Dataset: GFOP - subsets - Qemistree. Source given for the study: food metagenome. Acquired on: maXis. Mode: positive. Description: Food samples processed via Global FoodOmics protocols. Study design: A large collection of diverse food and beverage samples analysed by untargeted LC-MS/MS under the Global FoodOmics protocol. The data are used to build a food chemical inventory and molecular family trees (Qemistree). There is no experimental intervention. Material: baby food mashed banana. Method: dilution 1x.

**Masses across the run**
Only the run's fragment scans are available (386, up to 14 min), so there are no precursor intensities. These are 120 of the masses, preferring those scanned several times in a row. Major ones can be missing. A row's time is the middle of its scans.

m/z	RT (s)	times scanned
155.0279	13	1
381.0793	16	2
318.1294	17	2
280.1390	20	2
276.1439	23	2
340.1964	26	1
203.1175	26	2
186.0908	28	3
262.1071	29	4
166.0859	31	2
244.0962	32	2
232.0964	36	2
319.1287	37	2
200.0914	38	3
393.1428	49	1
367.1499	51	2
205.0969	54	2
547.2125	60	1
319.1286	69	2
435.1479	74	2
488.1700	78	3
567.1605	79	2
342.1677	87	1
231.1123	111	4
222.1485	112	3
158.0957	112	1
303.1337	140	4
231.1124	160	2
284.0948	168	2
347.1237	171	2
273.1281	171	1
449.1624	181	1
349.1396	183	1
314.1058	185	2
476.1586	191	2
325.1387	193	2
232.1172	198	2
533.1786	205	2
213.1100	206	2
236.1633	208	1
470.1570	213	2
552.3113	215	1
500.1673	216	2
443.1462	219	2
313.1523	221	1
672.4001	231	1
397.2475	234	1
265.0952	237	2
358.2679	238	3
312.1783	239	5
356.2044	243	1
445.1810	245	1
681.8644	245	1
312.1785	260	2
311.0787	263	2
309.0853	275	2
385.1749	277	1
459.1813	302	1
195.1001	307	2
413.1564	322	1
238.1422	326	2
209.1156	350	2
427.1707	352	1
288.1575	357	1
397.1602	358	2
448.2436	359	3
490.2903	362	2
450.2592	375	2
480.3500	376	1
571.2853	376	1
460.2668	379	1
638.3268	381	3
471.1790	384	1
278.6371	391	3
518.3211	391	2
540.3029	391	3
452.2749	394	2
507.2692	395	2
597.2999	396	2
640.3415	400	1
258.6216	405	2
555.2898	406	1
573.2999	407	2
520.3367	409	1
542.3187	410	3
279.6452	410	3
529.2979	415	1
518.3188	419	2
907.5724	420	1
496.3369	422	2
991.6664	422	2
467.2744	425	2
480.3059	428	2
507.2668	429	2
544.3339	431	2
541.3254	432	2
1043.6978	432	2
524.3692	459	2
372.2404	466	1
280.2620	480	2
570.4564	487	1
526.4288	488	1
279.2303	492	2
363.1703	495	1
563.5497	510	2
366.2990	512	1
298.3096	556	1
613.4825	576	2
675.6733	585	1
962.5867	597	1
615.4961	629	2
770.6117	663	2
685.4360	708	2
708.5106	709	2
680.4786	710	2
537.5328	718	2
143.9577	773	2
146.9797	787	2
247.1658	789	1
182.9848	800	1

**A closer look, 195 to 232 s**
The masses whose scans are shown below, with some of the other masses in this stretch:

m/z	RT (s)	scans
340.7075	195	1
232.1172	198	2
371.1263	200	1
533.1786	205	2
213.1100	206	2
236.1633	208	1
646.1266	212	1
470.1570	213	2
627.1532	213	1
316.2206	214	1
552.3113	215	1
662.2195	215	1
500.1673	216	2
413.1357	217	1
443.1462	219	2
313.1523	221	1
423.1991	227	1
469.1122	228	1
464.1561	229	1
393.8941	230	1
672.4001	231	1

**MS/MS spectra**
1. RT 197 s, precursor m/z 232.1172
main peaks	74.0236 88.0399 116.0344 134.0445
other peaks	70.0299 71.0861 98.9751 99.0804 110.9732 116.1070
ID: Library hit: Asp-C6:0; C10H17NO5; [M+H]+; CCCCCC(=O)NC(CC(=O)O)C(=O)O.
Peak formulas, by exact mass: m/z 71.0861 C5H11+ (*CCCCC); m/z 74.0236 C2H4NO2+; m/z 88.0399 C3H6NO2+; m/z 99.0804 C6H11O+ (*C(=O)CCCCC); m/z 116.0344 C4H6NO3+; m/z 116.1070 C6H14NO+ (*NC(=O)CCCCC); m/z 134.0445 C4H8NO4+ (*NC(CC(=O)O)C(=O)O)

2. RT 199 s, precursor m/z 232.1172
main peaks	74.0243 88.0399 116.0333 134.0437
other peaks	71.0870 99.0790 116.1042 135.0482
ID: Putatively Asp-C6:0 (C10H17NO5, [M+H]+): CCCCCC(=O)NC(CC(=O)O)C(=O)O.
Peak formulas, by exact mass: m/z 74.0243 C2H4NO2+; m/z 88.0399 C3H6NO2+; m/z 99.0790 C6H11O+ (*C(=O)CCCCC); m/z 116.0333 C4H6NO3+; m/z 134.0437 C4H8NO4+ (*NC(CC(=O)O)C(=O)O)

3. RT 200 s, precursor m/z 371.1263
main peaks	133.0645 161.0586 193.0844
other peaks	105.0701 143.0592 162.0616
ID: Ion formula probably C16H23N2O6S+. Estimated probability 0.56.
Peak formulas, by exact mass: m/z 105.0701 C8H9+; m/z 133.0645 C9H9O+; m/z 143.0592 C9H7N2+; m/z 161.0586 C10H9O2+; m/z 193.0844 C11H13O3+

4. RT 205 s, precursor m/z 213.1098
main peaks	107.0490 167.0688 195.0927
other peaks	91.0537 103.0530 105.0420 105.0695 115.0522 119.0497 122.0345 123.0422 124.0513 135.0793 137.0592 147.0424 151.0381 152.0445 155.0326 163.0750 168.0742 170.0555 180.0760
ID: Ion C11H17O4+, likely [M+H]+ of C11H16O4; structure open. Estimated probability 0.98.
Peak formulas, by exact mass: m/z 91.0537 C7H7+; m/z 103.0530 C8H7+; m/z 105.0695 C8H9+; m/z 107.0490 C7H7O+; m/z 119.0497 C8H7O+; m/z 124.0513 C7H8O2+•; m/z 135.0793 C9H11O+ loss of C2H6O3; m/z 137.0592 C8H9O2+ loss of C3H8O2; m/z 147.0424 C9H7O2+; m/z 151.0381 C8H7O3+; m/z 155.0326 C7H7O4+ loss of C4H10; m/z 163.0750 C10H11O2+; m/z 167.0688 C9H11O3+ loss of C2H6O

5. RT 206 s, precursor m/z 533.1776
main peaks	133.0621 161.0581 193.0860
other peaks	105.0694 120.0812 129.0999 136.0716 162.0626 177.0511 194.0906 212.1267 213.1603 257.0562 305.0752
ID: Fragments with one fitting formula: 120.0812 C8H10N+, 105.0694 C8H9+.

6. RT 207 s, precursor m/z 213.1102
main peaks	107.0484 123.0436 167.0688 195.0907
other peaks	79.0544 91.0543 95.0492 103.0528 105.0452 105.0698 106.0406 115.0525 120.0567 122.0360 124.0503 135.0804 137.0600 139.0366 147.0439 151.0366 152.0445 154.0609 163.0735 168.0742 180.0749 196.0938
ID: Ion C11H17O4+, likely [M+H]+ of C11H16O4; structure open. Estimated probability 0.97.
Peak formulas, by exact mass: m/z 79.0544 C6H7+; m/z 91.0543 C7H7+; m/z 95.0492 C6H7O+; m/z 103.0528 C8H7+; m/z 105.0698 C8H9+; m/z 107.0484 C7H7O+; m/z 115.0525 C9H7+; m/z 123.0436 C7H7O2+ loss of C4H10O2; m/z 135.0804 C9H11O+ loss of C2H6O3; m/z 137.0600 C8H9O2+ loss of C3H8O2; m/z 147.0439 C9H7O2+; m/z 163.0735 C10H11O2+; m/z 167.0688 C9H11O3+ loss of C2H6O

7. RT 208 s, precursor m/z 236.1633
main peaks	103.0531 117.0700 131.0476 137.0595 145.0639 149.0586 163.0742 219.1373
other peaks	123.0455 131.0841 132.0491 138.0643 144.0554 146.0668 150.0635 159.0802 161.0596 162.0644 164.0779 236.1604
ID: The ion is C14H22NO2+. Estimated probability 1.00.
Peak formulas, by exact mass: m/z 103.0531 C8H7+; m/z 117.0700 C9H9+; m/z 131.0841 C10H11+; m/z 137.0595 C8H9O2+ loss of C6H13N; m/z 149.0586 C9H9O2+ loss of C5H13N; m/z 159.0802 C11H11O+; m/z 163.0742 C10H11O2+ loss of C4H11N; m/z 219.1373 C14H19O2+ loss of NH3

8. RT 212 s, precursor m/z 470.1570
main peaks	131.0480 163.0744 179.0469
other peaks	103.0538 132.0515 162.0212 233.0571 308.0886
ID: Ion C20H28N3O8S+, likely [M+H]+ of C20H27N3O8S; structure open. Estimated probability 0.99. Likely class: Carboxylic acids and derivatives.
Possible structures for C20H27N3O8S [M+H]+ (probability): COc1cc(C=CCSCC(NC(=O)CCC(N)C(=O)O)C(=O)NCC(=O)O)ccc1O 23%; COc1cc(C=CCNC(CCC(=O)NC(CS)C(=O)NCC(=O)O)C(=O)O)ccc1O (in silico) 5%; other 72%
Peak formulas, by exact mass: m/z 103.0538 C8H7+; m/z 131.0480 C9H7O+; m/z 162.0212 C5H8NO3S+; m/z 163.0744 C10H11O2+

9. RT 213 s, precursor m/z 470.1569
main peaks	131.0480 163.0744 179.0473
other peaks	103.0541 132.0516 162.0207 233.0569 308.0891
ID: Ion C20H28N3O8S+, likely [M+H]+ of C20H27N3O8S; structure open. Estimated probability 0.99.
Possible structures for C20H27N3O8S [M+H]+ (probability): COc1cc(C=CCSCC(NC(=O)CCC(N)C(=O)O)C(=O)NCC(=O)O)ccc1O 23%; COc1cc(C=CCNC(CCC(=O)NC(CS)C(=O)NCC(=O)O)C(=O)O)ccc1O (in silico) 5%; other 72%
Peak formulas, by exact mass: m/z 103.0541 C8H7+; m/z 131.0480 C9H7O+; m/z 162.0207 C5H8NO3S+; m/z 163.0744 C10H11O2+

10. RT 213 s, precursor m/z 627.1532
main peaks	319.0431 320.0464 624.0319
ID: The ion is C27H31O17+. Estimated probability 1.00.
Peak formulas, by exact mass: m/z 319.0431 C15H11O8+

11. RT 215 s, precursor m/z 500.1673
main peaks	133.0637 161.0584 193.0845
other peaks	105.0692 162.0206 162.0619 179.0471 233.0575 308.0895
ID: Ion C21H30N3O9S+, likely [M+H]+ of C21H29N3O9S; structure open. Estimated probability 0.99.
Possible structures for C21H29N3O9S [M+H]+ (probability): S-sinapylglutathione, COc1cc(C=CCSCC(NC(=O)CCC(N)C(=O)O)C(=O)NCC(=O)O)cc(OC)c1O 43%; sinapyl-glutathione, COc1cc(C=CCNC(CCC(=O)NC(CS)C(=O)NCC(=O)O)C(=O)O)cc(OC)c1O 6%; other 51%
Peak formulas, by exact mass: m/z 105.0692 C8H9+; m/z 133.0637 C9H9O+; m/z 161.0584 C10H9O2+; m/z 162.0206 C5H8NO3S+; m/z 193.0845 C11H13O3+

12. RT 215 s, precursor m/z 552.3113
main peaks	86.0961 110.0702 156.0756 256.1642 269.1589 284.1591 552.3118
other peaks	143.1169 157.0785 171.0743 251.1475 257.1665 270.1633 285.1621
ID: Ion C25H42N7O7+, likely [M+H]+ of C25H41N7O7; structure open. Estimated probability 0.97.
Peak formulas, by exact mass: m/z 86.0961 C5H12N+; m/z 110.0702 C5H8N3+; m/z 143.1169 C7H15N2O+; m/z 156.0756 C6H10N3O2+; m/z 256.1642 C12H22N3O3+; m/z 552.3118 C25H42N7O7+ (precursor)

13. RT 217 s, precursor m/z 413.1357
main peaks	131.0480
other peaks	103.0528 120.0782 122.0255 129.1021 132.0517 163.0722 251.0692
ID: [M+H]+ of C18H24N2O7S; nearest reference COc1cc(C=CCNC(CCC(=O)NC(CS)C(=O)O)C(=O)O)ccc1O, or a close isomer.
Peak formulas, by exact mass: m/z 103.0528 C8H7+; m/z 122.0255 C3H8NO2S+; m/z 131.0480 C9H7O+

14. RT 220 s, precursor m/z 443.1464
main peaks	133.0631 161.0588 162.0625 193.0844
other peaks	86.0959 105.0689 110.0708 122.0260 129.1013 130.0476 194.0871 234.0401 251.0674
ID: Ion C19H27N2O8S+, likely [M+H]+ of C19H26N2O8S; structure open. Estimated probability 0.87.
Possible structures for C19H26N2O8S [M+H]+ (probability): N-gamma-glutamyl-S-sinapyl-cysteine, COc1cc(C=CCSCC(NC(=O)CCC(N)C(=O)O)C(=O)O)cc(OC)c1O 27%; other 73%
Peak formulas, by exact mass: m/z 86.0959 C5H12N+; m/z 105.0689 C8H9+; m/z 122.0260 C3H8NO2S+; m/z 129.1013 C6H13N2O+; m/z 133.0631 C9H9O+; m/z 161.0588 C10H9O2+; m/z 193.0844 C11H13O3+; m/z 234.0401 C11H8NO5+

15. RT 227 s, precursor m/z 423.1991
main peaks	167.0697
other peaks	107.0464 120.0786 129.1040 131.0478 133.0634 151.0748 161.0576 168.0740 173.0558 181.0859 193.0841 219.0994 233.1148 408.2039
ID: Tentatively 5,5'-Dimethoxysecoisolariciresinol, COc1cc(CC(CO)C(CO)Cc2cc(OC)c(O)c(OC)c2)cc(OC)c1O (C22H30O8, [M+H]+). Estimated probability 0.56.
Possible structures for C22H30O8 [M+H]+ (probability): 5,5'-Dimethoxysecoisolariciresinol, COc1cc(CC(CO)C(CO)Cc2cc(OC)c(O)c(OC)c2)cc(OC)c1O 56%; COc1cc(CC(O)C(O)CC(O)CCc2cc(OC)c(O)c(OC)c2)ccc1O 4%; other 40%
Peak formulas, by exact mass: m/z 131.0478 C9H7O+; m/z 133.0634 C9H9O+; m/z 151.0748 C9H11O2+; m/z 167.0697 C9H11O3+; m/z 181.0859 C10H13O3+; m/z 193.0841 C11H13O3+; m/z 219.0994 C13H15O3+; m/z 233.1148 C14H17O3+

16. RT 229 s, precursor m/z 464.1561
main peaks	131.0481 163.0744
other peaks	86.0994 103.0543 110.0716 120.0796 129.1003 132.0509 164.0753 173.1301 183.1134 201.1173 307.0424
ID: Fragments with one fitting formula: 120.0796 C8H10N+, 103.0543 C8H7+.

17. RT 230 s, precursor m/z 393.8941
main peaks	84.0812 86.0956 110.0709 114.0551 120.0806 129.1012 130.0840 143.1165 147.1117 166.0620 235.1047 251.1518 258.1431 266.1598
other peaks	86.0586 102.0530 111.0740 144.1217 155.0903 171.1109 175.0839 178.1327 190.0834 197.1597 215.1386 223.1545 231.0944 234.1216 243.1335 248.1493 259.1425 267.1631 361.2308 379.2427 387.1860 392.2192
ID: Fragments with one fitting formula: 147.1117 C6H15N2O2+, 120.0806 C8H10N+, 114.0551 C5H8NO2+, 86.0956 C5H12N+, 86.0586 C4H8NO+, 84.0812 C5H10N+. Commonly read as 120.0806 (phenylalanine immonium), 86.0956 (leucine or isoleucine immonium), 84.0812 (lysine or pipecolate immonium), though other structures fit.

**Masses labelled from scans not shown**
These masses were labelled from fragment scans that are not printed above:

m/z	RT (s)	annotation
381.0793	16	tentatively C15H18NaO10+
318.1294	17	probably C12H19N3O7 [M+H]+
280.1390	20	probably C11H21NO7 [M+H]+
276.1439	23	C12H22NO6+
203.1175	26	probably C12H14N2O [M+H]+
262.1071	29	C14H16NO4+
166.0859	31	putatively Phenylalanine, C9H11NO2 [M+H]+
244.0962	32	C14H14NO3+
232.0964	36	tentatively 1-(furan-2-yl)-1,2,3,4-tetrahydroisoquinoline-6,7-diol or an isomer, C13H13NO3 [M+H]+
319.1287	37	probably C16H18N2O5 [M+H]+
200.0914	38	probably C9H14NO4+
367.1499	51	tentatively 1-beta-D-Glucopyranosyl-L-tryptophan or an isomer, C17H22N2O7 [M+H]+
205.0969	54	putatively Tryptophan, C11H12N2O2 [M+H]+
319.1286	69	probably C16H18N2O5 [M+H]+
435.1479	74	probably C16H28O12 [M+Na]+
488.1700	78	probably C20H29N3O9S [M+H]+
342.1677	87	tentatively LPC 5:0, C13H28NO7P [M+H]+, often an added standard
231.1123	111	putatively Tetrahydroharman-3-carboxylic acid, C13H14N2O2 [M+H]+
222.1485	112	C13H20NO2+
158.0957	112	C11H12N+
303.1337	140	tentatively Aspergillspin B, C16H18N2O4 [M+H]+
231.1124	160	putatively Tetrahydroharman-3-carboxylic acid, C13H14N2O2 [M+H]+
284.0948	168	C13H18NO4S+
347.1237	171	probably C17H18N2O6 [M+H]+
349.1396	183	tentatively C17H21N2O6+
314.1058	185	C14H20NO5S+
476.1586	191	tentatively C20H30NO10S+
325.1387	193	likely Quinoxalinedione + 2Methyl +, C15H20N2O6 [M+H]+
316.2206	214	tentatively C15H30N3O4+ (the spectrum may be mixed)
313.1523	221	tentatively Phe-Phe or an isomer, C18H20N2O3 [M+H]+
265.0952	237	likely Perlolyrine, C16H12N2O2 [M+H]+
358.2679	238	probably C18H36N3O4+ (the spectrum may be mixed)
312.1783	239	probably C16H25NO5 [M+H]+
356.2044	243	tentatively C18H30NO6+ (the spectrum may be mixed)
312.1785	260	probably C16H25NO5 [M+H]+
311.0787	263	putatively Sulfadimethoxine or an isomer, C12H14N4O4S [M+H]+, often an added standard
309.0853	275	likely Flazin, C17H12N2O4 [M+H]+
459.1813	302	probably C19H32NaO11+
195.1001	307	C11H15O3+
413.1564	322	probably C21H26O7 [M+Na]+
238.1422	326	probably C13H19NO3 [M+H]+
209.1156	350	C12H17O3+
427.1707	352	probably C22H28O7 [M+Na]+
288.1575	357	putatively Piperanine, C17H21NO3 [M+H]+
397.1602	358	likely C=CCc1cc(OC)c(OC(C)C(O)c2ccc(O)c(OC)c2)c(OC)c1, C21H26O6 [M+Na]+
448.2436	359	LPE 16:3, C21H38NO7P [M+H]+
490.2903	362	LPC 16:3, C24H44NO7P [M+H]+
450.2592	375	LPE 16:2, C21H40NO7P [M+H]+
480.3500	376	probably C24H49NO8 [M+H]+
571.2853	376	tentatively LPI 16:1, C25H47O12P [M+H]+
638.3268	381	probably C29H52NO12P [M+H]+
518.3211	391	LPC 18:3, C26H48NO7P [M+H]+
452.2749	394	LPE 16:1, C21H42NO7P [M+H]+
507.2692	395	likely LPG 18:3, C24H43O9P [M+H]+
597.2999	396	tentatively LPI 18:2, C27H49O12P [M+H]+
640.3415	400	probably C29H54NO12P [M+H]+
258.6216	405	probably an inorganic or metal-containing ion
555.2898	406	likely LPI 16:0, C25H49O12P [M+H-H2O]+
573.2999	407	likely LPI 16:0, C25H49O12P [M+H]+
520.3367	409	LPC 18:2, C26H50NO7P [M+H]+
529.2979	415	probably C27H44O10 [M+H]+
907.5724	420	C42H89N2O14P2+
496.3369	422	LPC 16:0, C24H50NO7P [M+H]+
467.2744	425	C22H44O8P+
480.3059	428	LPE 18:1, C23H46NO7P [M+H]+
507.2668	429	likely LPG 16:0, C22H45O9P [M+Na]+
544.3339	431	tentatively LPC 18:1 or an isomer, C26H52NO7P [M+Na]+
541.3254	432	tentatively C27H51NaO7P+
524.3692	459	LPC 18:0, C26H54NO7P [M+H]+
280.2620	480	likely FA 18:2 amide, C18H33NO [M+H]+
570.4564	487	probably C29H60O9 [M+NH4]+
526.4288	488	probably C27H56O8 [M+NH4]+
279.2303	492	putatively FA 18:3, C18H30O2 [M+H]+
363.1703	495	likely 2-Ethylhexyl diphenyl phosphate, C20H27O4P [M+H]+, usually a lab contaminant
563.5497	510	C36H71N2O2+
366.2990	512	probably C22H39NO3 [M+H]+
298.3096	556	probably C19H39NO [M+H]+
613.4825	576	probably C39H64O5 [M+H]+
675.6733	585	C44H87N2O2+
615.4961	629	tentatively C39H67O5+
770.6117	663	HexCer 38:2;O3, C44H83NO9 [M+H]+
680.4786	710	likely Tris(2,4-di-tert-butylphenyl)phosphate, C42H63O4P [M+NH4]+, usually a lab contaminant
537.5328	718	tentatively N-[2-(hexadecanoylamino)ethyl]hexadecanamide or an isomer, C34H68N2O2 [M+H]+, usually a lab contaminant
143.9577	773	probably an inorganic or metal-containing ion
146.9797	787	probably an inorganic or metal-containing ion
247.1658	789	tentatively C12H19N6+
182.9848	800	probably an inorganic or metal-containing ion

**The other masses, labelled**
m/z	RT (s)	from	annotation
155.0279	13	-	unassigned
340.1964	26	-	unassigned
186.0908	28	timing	probably [M+H-NH3]+ of the molecule that gives 203.1175 (C12H14N2O)
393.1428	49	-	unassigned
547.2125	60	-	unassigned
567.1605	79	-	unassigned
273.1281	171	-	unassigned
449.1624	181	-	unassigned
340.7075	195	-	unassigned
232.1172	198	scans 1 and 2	putatively Asp-C6:0, C10H17NO5 [M+H]+
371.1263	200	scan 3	tentatively C16H23N2O6S+
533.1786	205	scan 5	unassigned
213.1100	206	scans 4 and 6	probably C11H16O4 [M+H]+
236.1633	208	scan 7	C14H22NO2+
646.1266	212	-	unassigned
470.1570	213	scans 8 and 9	probably C20H27N3O8S [M+H]+
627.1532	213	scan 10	C27H31O17+
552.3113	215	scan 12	probably C25H41N7O7 [M+H]+
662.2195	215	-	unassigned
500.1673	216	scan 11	probably C21H29N3O9S [M+H]+
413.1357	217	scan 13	tentatively COc1cc(C=CCNC(CCC(=O)NC(CS)C(=O)O)C(=O)O)ccc1O or an isomer, C18H24N2O7S [M+H]+
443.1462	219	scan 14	probably C19H26N2O8S [M+H]+
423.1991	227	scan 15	tentatively 5,5'-Dimethoxysecoisolariciresinol, C22H30O8 [M+H]+
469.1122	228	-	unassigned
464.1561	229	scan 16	unassigned
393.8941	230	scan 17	unassigned
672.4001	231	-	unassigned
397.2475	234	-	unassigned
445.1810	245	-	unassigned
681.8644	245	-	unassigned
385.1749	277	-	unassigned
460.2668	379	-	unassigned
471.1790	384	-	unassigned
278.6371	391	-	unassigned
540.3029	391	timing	probably [M+Na]+ of the molecule that gives 518.3211 (LPC 18:3)
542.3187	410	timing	probably [M+Na]+ of the molecule that gives 520.3367 (LPC 18:2)
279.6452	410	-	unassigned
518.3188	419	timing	probably [M+Na]+ of the molecule that gives 496.3369 (LPC 16:0)
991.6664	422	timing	probably [2M+H]+ of the molecule that gives 496.3369 (LPC 16:0)
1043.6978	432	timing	probably [2M+H]+ of the molecule that gives 544.3339 (tentatively LPC 18:1 or an isomer)
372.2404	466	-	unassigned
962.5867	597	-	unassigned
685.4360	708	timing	probably [M+Na]+ of the molecule that gives 680.4786 (likely Tris(2,4-di-tert-butylphenyl)phosphate), usually a lab contaminant
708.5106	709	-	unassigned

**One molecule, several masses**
- At 26 s, 2 masses probably come from one molecule, C12H14N2O: 203.1175 [M+H]+ and 186.0908 [M+H-NH3]+.
- At 391 s, 2 masses probably come from one molecule, LPC 18:3 (C26H48NO7P): 518.3211 [M+H]+ and 540.3029 [M+Na]+.
- At 409 s, 2 masses probably come from one molecule, LPC 18:2 (C26H50NO7P): 520.3367 [M+H]+ and 542.3187 [M+Na]+.
- At 422 s, 3 masses probably come from one molecule, LPC 16:0 (C24H50NO7P): 496.3369 [M+H]+, 518.3188 [M+Na]+ and 991.6664 [2M+H]+.
- At 431 s, 2 masses probably come from one molecule, tentatively LPC 18:1 or an isomer (C26H52NO7P): 544.3339 [M+Na]+ and 1043.6978 [2M+H]+.
- At 710 s, 2 masses probably come from one molecule, likely Tris(2,4-di-tert-butylphenyl)phosphate (C42H63O4P), usually a lab contaminant: 680.4786 [M+NH4]+ and 685.4360 [M+Na]+.